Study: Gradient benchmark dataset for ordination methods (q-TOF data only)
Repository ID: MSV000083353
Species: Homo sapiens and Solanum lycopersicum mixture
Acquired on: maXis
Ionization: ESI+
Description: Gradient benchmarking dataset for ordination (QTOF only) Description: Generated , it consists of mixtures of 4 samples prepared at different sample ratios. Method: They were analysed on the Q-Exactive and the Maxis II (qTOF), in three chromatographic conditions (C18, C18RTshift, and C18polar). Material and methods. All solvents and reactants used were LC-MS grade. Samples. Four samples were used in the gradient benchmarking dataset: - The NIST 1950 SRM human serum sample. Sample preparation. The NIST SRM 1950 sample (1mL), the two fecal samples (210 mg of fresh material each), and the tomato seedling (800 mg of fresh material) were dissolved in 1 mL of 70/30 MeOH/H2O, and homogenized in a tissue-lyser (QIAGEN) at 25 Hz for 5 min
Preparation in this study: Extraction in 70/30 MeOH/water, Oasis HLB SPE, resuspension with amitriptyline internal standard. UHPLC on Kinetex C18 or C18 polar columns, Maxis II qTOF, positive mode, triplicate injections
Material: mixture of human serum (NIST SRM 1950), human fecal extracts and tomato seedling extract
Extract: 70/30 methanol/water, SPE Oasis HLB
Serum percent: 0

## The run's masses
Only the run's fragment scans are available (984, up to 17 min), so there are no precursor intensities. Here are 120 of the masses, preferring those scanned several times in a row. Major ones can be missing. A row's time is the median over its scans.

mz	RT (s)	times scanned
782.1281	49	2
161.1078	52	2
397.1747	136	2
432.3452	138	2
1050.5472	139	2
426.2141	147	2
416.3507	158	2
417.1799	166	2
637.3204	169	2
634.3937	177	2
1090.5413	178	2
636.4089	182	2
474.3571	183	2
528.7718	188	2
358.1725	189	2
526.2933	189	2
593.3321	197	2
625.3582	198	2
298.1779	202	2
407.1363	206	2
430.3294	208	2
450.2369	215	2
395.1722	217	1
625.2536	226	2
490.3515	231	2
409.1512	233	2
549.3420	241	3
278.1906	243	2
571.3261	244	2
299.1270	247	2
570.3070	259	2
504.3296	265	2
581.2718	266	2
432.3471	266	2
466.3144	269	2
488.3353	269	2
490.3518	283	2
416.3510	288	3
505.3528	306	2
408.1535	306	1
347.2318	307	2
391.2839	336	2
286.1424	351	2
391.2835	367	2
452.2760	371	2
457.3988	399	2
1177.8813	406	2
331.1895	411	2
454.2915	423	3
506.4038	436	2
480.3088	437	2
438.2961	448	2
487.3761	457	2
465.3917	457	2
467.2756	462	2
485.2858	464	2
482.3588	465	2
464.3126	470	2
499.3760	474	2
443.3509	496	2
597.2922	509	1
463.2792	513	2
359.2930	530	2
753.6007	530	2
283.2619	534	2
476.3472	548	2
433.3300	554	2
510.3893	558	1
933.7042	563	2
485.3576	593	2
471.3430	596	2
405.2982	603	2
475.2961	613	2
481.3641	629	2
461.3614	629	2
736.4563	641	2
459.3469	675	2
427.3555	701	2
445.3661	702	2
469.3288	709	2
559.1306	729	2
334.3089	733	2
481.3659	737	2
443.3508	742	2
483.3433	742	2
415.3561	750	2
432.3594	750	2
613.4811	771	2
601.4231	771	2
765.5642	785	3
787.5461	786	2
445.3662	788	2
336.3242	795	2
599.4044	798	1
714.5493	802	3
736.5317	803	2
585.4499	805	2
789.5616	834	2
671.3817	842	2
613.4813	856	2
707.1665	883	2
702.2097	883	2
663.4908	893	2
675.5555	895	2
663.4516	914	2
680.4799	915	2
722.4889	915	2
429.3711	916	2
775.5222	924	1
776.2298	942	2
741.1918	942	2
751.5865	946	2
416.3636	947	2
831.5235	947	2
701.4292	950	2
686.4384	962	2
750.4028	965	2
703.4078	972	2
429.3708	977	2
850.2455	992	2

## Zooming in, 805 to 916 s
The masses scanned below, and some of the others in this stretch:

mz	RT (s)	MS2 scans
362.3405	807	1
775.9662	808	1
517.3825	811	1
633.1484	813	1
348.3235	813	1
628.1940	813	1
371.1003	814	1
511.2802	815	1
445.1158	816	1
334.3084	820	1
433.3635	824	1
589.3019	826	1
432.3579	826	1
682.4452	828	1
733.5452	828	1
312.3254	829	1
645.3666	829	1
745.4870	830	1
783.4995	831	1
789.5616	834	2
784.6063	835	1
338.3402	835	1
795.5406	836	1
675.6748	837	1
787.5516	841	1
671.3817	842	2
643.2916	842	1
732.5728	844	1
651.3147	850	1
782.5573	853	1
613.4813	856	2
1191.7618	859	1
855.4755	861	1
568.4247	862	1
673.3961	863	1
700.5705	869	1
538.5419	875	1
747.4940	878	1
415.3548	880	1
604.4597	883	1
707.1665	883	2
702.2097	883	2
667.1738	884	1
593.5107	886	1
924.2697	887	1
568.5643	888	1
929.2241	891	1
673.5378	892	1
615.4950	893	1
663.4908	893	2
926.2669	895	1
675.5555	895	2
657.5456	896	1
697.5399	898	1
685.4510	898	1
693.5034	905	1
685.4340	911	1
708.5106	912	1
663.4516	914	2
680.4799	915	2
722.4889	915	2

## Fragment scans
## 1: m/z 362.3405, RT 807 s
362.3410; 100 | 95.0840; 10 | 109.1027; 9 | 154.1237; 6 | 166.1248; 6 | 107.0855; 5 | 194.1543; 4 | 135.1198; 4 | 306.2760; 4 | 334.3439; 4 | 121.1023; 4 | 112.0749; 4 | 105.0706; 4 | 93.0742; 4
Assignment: Composition C24H44NO+; not identified further. A better scan would help confirm this.

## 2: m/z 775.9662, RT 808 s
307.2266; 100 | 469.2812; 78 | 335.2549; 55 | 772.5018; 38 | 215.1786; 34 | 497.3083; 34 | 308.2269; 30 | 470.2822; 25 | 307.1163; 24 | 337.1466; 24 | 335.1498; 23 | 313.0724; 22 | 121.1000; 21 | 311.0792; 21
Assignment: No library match. No confident formula.

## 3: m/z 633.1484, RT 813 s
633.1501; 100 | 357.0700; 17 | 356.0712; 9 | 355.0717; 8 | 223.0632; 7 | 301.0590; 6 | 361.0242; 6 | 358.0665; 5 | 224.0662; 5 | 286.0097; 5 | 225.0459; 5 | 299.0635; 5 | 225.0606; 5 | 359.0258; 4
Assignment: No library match. No confident formula.

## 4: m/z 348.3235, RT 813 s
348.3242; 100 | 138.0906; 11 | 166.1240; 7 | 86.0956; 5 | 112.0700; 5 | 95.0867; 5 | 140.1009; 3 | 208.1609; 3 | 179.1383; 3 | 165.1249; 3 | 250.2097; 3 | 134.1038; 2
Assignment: Tentative composition C23H42NO+. A better scan would help confirm this.

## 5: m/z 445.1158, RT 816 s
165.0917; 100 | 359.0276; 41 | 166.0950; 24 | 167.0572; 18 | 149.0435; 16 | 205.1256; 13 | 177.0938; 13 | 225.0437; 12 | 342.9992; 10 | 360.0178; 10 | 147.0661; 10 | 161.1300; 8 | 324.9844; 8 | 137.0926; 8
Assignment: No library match. No confident formula. By mass alone: 165.0917 C10H13O2+.

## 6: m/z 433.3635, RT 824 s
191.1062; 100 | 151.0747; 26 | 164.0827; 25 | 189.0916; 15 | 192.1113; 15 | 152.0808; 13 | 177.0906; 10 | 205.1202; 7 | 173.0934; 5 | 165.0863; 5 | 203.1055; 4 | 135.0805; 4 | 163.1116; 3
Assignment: Tentative composition C28H49O3+. Confidence 0.62. Class: Prenol lipids.
Peak assignments: 203.1055 C13H15O2+; 191.1062 C12H15O2+; 189.0916 C12H13O2+; 177.0906 C11H13O2+; 164.0827 C10H12O2+•; 151.0747 C9H11O2+; 135.0805 C9H11O+
Structure candidates for C28H48O3 [M+H]+, most likely first: 13'-Hydroxy-gamma-tocopherol, Cc1c(O)cc2c(c1C)OC(C)(CCCC(C)CCCC(C)CCCC(C)CO)CC2: 10%; Cc1c(O)cc2c(c1C)OC(C)(CCCC(C)CCCC(C)CCCC(C)C)C(O)C2 (in silico): 3%; Cc1cc(O)c(C)c2c1OC(C)(CCCC(C)CCCC(C)CCCC(C)CO)CC2 (in silico): 3%; none of these: 84%

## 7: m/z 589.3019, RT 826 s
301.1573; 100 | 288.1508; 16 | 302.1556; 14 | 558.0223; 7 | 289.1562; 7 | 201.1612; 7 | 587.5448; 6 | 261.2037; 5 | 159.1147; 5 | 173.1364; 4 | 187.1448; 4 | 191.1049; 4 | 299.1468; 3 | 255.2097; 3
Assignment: Ion C33H41N4O6+, likely [M+H]+ of C33H40N4O6; structure open. Confidence 0.73.
Peak assignments: 301.1573 C22H21O+
Structure candidates for C33H40N4O6 [M+H]+, most likely first: CCC1=C(C)C(=Cc2[nH]c(Cc3[nH]c(C=C4NC(=O)C(CC)=C4C)c(C)c3CCC(=O)O)c(CCC(=O)O)c2C)NC1=O: 25%; CCC1=C(C)C(=Cc2[nH]c(Cc3[nH]c(C=C4NC(=O)C(C)=C4CC)c(C)c3CCC(=O)O)c(CCC(=O)O)c2C)NC1=O: 20%; CCC1=C(C)C(=O)N=C1Cc1[nH]c(Cc2[nH]c(CC3=NC(=O)C(C)=C3CC)c(C)c2CCC(=O)O)c(CCC(=O)O)c1C: 6%; CCC1=C(C)C(=O)NC1=Cc1[nH]c(Cc2[nH]c(CC3=NC(=O)C(C)=C3CC)c(CCC(=O)O)c2C)c(C)c1CCC(=O)O: 4%; none of these: 45%

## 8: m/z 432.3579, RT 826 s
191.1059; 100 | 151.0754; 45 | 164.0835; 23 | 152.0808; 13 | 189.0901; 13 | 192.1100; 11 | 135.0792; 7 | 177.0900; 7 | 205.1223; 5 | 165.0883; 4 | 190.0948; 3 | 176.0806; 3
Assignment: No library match. Candidate ion formulas, none certain: C26H46N3O2+ 0.36.

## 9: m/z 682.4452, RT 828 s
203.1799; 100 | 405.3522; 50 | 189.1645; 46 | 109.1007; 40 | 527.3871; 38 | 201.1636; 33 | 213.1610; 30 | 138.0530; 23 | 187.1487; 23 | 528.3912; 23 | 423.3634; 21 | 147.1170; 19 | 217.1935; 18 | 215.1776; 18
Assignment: [M+H]+ of C44H59NO5; a weak lead is 7-Epizucchini factor A, CC1(COC(=O)c2ccccc2)CCC2(C)CCC3(C)C4=C(CCC3(C)C2C1)C1(C)CCC(OC(=O)c2ccc(N)cc2)C(C)(C)C1CC4O or something close to it. Confidence 0.51.
Peak assignments: 527.3871 C37H51O2+; 423.3634 C30H47O+; 405.3522 C30H45+; 203.1799 C15H23+; 201.1636 C15H21+; 189.1645 C14H21+; 187.1487 C14H19+; 147.1170 C11H15+; 109.1007 C8H13+
Structure candidates for C44H59NO5 [M+H]+, most likely first: 7-Epizucchini factor A, CC1(COC(=O)c2ccccc2)CCC2(C)CCC3(C)C4=C(CCC3(C)C2C1)C1(C)CCC(OC(=O)c2ccc(N)cc2)C(C)(C)C1CC4O: 24%; none of these: 76%

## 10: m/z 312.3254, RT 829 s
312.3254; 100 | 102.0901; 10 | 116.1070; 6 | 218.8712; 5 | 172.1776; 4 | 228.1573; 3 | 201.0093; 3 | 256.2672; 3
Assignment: Tentative composition C20H42NO+.

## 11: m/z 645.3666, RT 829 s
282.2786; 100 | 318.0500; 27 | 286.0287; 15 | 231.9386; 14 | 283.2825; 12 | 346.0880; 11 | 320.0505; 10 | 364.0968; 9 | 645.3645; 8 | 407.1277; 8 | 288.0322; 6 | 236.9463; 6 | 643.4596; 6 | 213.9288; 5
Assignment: Ion C36H54ClN2O6+, likely [M+H]+ of C36H53ClN2O6; structure open. Confidence 0.81.
Peak assignments: 645.3645 C36H54ClN2O6+ precursor; 346.0880 C21H15ClN2O+•; 282.2786 C18H36NO+
Structure candidates for C36H53ClN2O6 [M+H]+, most likely first: CCCCCCCCCCCCCCCC(=O)NCCOCc1nc(C)c(C(=O)OC)c(-c2ccccc2Cl)c1C(=O)OCC (in silico): 23%; none of these: 77%

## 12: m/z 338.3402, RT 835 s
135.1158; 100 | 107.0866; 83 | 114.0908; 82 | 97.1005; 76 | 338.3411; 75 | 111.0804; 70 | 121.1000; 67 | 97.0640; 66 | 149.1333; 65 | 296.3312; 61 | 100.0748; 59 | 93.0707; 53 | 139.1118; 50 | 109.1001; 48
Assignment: Ion C22H44NO+, likely [M+H]+ of C22H43NO; structure open. Confidence 0.96. Class: Fatty Acyls.
Peak assignments: 338.3411 C22H44NO+ precursor; 296.3312 C20H42N+ (loss of C2H2O); 139.1118 C9H15O+; 135.1158 C10H15+; 114.0908 C6H12NO+; 111.0804 C7H11O+; 109.1001 C8H13+; 100.0748 C5H10NO+; 97.1005 C7H13+; 97.0640 C6H9O+; 93.0707 C7H9+

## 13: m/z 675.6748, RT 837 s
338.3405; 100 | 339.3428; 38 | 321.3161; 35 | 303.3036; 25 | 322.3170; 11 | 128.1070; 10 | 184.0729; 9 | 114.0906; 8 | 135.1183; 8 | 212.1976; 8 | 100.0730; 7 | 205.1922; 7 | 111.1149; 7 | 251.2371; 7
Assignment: Appears at about the same time as scan 12, and the two masses fit one molecule, C22H43NO, as [M+H]+ there and [2M+H]+ here. The ion is then C44H87N2O2+.
Peak assignments: 338.3405 C22H44NO+; 321.3161 C22H41O+; 303.3036 C22H39+; 251.2371 C17H31O+; 128.1070 C7H14NO+; 114.0906 C6H12NO+

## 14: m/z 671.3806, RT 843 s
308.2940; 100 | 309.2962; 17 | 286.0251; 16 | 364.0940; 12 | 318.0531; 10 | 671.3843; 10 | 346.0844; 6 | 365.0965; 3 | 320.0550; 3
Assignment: Tentative composition C38H56ClN2O6+. Confidence 0.57.
Peak assignments: 671.3843 C38H56ClN2O6+ precursor; 364.0940 C18H19ClNO5+; 308.2940 C20H38NO+; 286.0251 C15H9ClNO3+
Structure candidates for C38H55ClN2O6 [M+H]+, most likely first: CCCCCCCCC=CCCCCCCCC(=O)NCCOCc1nc(C)c(C(=O)OC)c(-c2ccccc2Cl)c1C(=O)OCC (in silico): 21%; none of these: 79%

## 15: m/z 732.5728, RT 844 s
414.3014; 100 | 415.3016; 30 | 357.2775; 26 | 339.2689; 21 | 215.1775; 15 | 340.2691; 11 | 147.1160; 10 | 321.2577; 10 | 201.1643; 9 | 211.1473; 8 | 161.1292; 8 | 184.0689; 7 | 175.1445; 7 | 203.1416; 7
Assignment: Ion C44H78NO7+, likely [M+H]+ of C44H77NO7; structure open. Confidence 0.83.
Peak assignments: 414.3014 C26H40NO3+; 357.2775 C24H37O2+; 339.2689 C24H35O+; 321.2577 C24H33+; 211.1473 C16H19+; 201.1643 C15H21+; 147.1160 C11H15+
Structure candidates for C44H77NO7 [M+H]+, most likely first: CCCCCCC(O)CCCCCCCCCCC(=O)OC1CCC2(C)C(CCC3C2CC(O)C2(C)C(C(C)CCC(=O)NCC(=O)O)CCC32)C1 (in silico): 16%; none of these: 84%

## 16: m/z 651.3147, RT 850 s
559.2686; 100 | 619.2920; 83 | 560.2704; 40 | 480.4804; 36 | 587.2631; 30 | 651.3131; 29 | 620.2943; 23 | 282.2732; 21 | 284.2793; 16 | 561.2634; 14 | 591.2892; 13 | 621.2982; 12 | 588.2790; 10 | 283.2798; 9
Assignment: Ion C38H43N4O6+, likely [M+H]+ of C38H42N4O6; structure open. Confidence 0.90. Class: Tetrapyrroles and derivatives. A better scan would help confirm this.
Peak assignments: 651.3131 C38H43N4O6+ precursor; 619.2920 C37H39N4O5+ (loss of CH4O); 587.2631 C36H35N4O4+; 559.2686 C35H35N4O3+ (loss of C3H8O3)

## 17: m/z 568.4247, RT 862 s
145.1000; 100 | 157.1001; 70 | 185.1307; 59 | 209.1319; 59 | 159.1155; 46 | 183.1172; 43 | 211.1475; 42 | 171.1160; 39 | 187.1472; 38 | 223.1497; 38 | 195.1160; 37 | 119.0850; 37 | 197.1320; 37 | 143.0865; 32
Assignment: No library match. No confident formula. By mass alone: 171.1160 C13H15+, 157.1001 C12H13+, 119.0850 C9H11+.

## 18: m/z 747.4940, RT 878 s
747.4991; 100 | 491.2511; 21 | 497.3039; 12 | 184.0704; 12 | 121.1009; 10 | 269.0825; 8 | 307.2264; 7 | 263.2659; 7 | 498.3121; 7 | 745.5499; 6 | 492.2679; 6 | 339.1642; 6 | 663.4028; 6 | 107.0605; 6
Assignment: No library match. No confident formula. By mass alone: 121.1009 C9H13+, 107.0605 C6H7N2+.

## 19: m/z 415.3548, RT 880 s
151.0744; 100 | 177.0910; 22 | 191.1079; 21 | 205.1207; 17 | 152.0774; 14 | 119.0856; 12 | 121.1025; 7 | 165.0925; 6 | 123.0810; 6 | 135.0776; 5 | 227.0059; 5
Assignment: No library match. Candidate ion formulas, none certain: C28H47O2+ 0.56. Assuming C28H47O2+: fragment formulas: 177.0910 C11H13O2+, 151.0744 C9H11O2+, 123.0810 C8H11O+, 119.0856 C9H11+.

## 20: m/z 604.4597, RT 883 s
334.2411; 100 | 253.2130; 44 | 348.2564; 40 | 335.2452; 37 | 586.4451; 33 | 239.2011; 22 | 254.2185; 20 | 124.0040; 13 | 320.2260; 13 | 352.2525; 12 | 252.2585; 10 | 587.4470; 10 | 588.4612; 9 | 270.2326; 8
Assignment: Ion C33H66NO6S+, likely [M+H]+ of C33H65NO6S; structure open. Confidence 0.79. Class: Fatty Acyls. A better scan would help confirm this.
Peak assignments: 352.2525 C17H38NO4S+; 348.2564 C18H38NO3S+; 334.2411 C17H36NO3S+; 320.2260 C16H34NO3S+; 239.2011 C15H27O2+

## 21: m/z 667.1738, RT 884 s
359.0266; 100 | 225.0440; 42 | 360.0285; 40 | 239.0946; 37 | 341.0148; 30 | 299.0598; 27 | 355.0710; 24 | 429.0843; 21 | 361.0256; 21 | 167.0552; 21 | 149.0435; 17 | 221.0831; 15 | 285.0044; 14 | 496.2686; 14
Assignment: Reads as siloxane background ion. Confidence 0.95.

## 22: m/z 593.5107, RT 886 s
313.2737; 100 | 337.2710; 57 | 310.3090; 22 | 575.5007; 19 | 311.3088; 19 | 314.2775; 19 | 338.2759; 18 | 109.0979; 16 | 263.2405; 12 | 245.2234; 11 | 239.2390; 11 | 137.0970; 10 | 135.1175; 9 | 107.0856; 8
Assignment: Composition C37H69O5+; not identified further. A better scan would help confirm this.

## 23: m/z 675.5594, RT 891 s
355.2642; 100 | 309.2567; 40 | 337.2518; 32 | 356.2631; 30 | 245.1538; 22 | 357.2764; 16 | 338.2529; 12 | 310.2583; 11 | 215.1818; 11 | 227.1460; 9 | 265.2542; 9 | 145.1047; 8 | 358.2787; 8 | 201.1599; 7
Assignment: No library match. No confident formula.

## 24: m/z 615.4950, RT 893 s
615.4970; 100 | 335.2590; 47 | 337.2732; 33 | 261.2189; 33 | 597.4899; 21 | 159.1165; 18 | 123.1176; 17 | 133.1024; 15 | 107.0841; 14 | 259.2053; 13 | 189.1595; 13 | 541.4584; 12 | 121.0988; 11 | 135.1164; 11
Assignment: Tentative composition C39H67O5+.

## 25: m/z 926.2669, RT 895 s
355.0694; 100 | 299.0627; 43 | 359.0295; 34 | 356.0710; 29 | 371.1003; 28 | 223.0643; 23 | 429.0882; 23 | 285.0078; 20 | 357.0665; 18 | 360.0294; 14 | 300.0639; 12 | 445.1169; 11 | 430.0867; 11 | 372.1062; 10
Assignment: Reads as siloxane background ion. Confidence 0.95.

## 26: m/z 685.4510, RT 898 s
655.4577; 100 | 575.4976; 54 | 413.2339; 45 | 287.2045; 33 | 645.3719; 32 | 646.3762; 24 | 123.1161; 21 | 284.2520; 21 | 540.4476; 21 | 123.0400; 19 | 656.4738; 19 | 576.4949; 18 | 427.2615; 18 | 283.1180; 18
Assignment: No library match. No confident formula. By mass alone: 123.1161 C9H15+.

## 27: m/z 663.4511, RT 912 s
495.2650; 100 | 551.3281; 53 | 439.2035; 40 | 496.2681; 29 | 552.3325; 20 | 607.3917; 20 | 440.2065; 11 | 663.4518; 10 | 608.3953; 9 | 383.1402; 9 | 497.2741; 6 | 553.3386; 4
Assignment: Tris(2,4-di-tert-butylphenyl)phosphate, C42H63O4P, [M+H]+, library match (level 2). SMILES CC(C)(C)c1ccc(OP(=O)(Oc2ccc(C(C)(C)C)cc2C(C)(C)C)Oc2ccc(C(C)(C)C)cc2C(C)(C)C)c(C(C)(C)C)c1. Class: Organic acids and derivatives / Organic phosphoric acids and derivatives.
Peak assignments: 663.4518 C42H64O4P+ precursor; 607.3917 C38H56O4P+ (loss of C4H8); 551.3281 C34H48O4P+; 495.2650 C30H40O4P+; 439.2035 C26H32O4P+; 383.1402 C22H24O4P+

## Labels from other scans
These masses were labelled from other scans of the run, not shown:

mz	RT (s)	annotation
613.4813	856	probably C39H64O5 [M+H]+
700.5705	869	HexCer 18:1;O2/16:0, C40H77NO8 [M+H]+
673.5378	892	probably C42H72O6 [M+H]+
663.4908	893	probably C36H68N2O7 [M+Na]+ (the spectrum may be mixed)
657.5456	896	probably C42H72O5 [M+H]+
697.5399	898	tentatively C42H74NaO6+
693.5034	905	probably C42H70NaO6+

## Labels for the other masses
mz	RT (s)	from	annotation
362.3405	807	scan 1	probably C24H44NO+
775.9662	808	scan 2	unassigned
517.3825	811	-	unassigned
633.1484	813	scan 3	unassigned
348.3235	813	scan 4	tentatively C23H42NO+
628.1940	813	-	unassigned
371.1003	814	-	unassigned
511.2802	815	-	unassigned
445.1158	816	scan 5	unassigned
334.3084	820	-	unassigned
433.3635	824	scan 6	tentatively C28H49O3+
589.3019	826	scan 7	probably C33H40N4O6 [M+H]+
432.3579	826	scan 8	unassigned
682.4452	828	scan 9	tentatively 7-Epizucchini factor A or an isomer, C44H59NO5 [M+H]+
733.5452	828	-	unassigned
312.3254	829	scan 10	tentatively C20H42NO+
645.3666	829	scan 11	probably C36H53ClN2O6 [M+H]+
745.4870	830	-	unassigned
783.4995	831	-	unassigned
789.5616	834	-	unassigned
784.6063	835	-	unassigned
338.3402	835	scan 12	probably C22H43NO [M+H]+
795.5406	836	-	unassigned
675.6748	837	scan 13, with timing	probably [2M+H]+ of the molecule that gives 338.3402 (C22H43NO)
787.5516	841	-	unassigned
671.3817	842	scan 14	tentatively C38H56ClN2O6+
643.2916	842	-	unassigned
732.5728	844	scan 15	probably C44H77NO7 [M+H]+
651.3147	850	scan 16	probably C38H42N4O6 [M+H]+
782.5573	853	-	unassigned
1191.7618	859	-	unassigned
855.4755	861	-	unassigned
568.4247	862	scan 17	unassigned
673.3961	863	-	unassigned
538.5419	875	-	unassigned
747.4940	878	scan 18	unassigned
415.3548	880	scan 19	unassigned
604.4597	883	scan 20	probably C33H65NO6S [M+H]+
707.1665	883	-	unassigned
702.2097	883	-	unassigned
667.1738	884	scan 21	probably a siloxane background ion
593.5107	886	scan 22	probably C37H69O5+
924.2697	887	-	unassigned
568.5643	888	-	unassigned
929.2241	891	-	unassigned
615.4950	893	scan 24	tentatively C39H67O5+
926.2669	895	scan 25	probably a siloxane background ion
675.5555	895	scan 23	unassigned
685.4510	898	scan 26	unassigned
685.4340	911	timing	probably [M+Na]+ of the molecule that gives 663.4516 (putatively Tris(2,4-di-tert-butylphenyl)phosphate), usually a lab contaminant
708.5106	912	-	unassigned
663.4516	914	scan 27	putatively Tris(2,4-di-tert-butylphenyl)phosphate, C42H63O4P [M+H]+, usually a lab contaminant
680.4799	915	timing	probably [M+NH4]+ of the molecule that gives 663.4516 (putatively Tris(2,4-di-tert-butylphenyl)phosphate), usually a lab contaminant
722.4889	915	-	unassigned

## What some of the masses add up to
- At 835 s, 2 masses probably come from one molecule, C22H43NO: 338.3402 [M+H]+ and 675.6748 [2M+H]+.
- At 914 s, 3 masses probably come from one molecule, putatively Tris(2,4-di-tert-butylphenyl)phosphate (C42H63O4P), usually a lab contaminant: 663.4516 [M+H]+, 685.4340 [M+Na]+ and 680.4799 [M+NH4]+.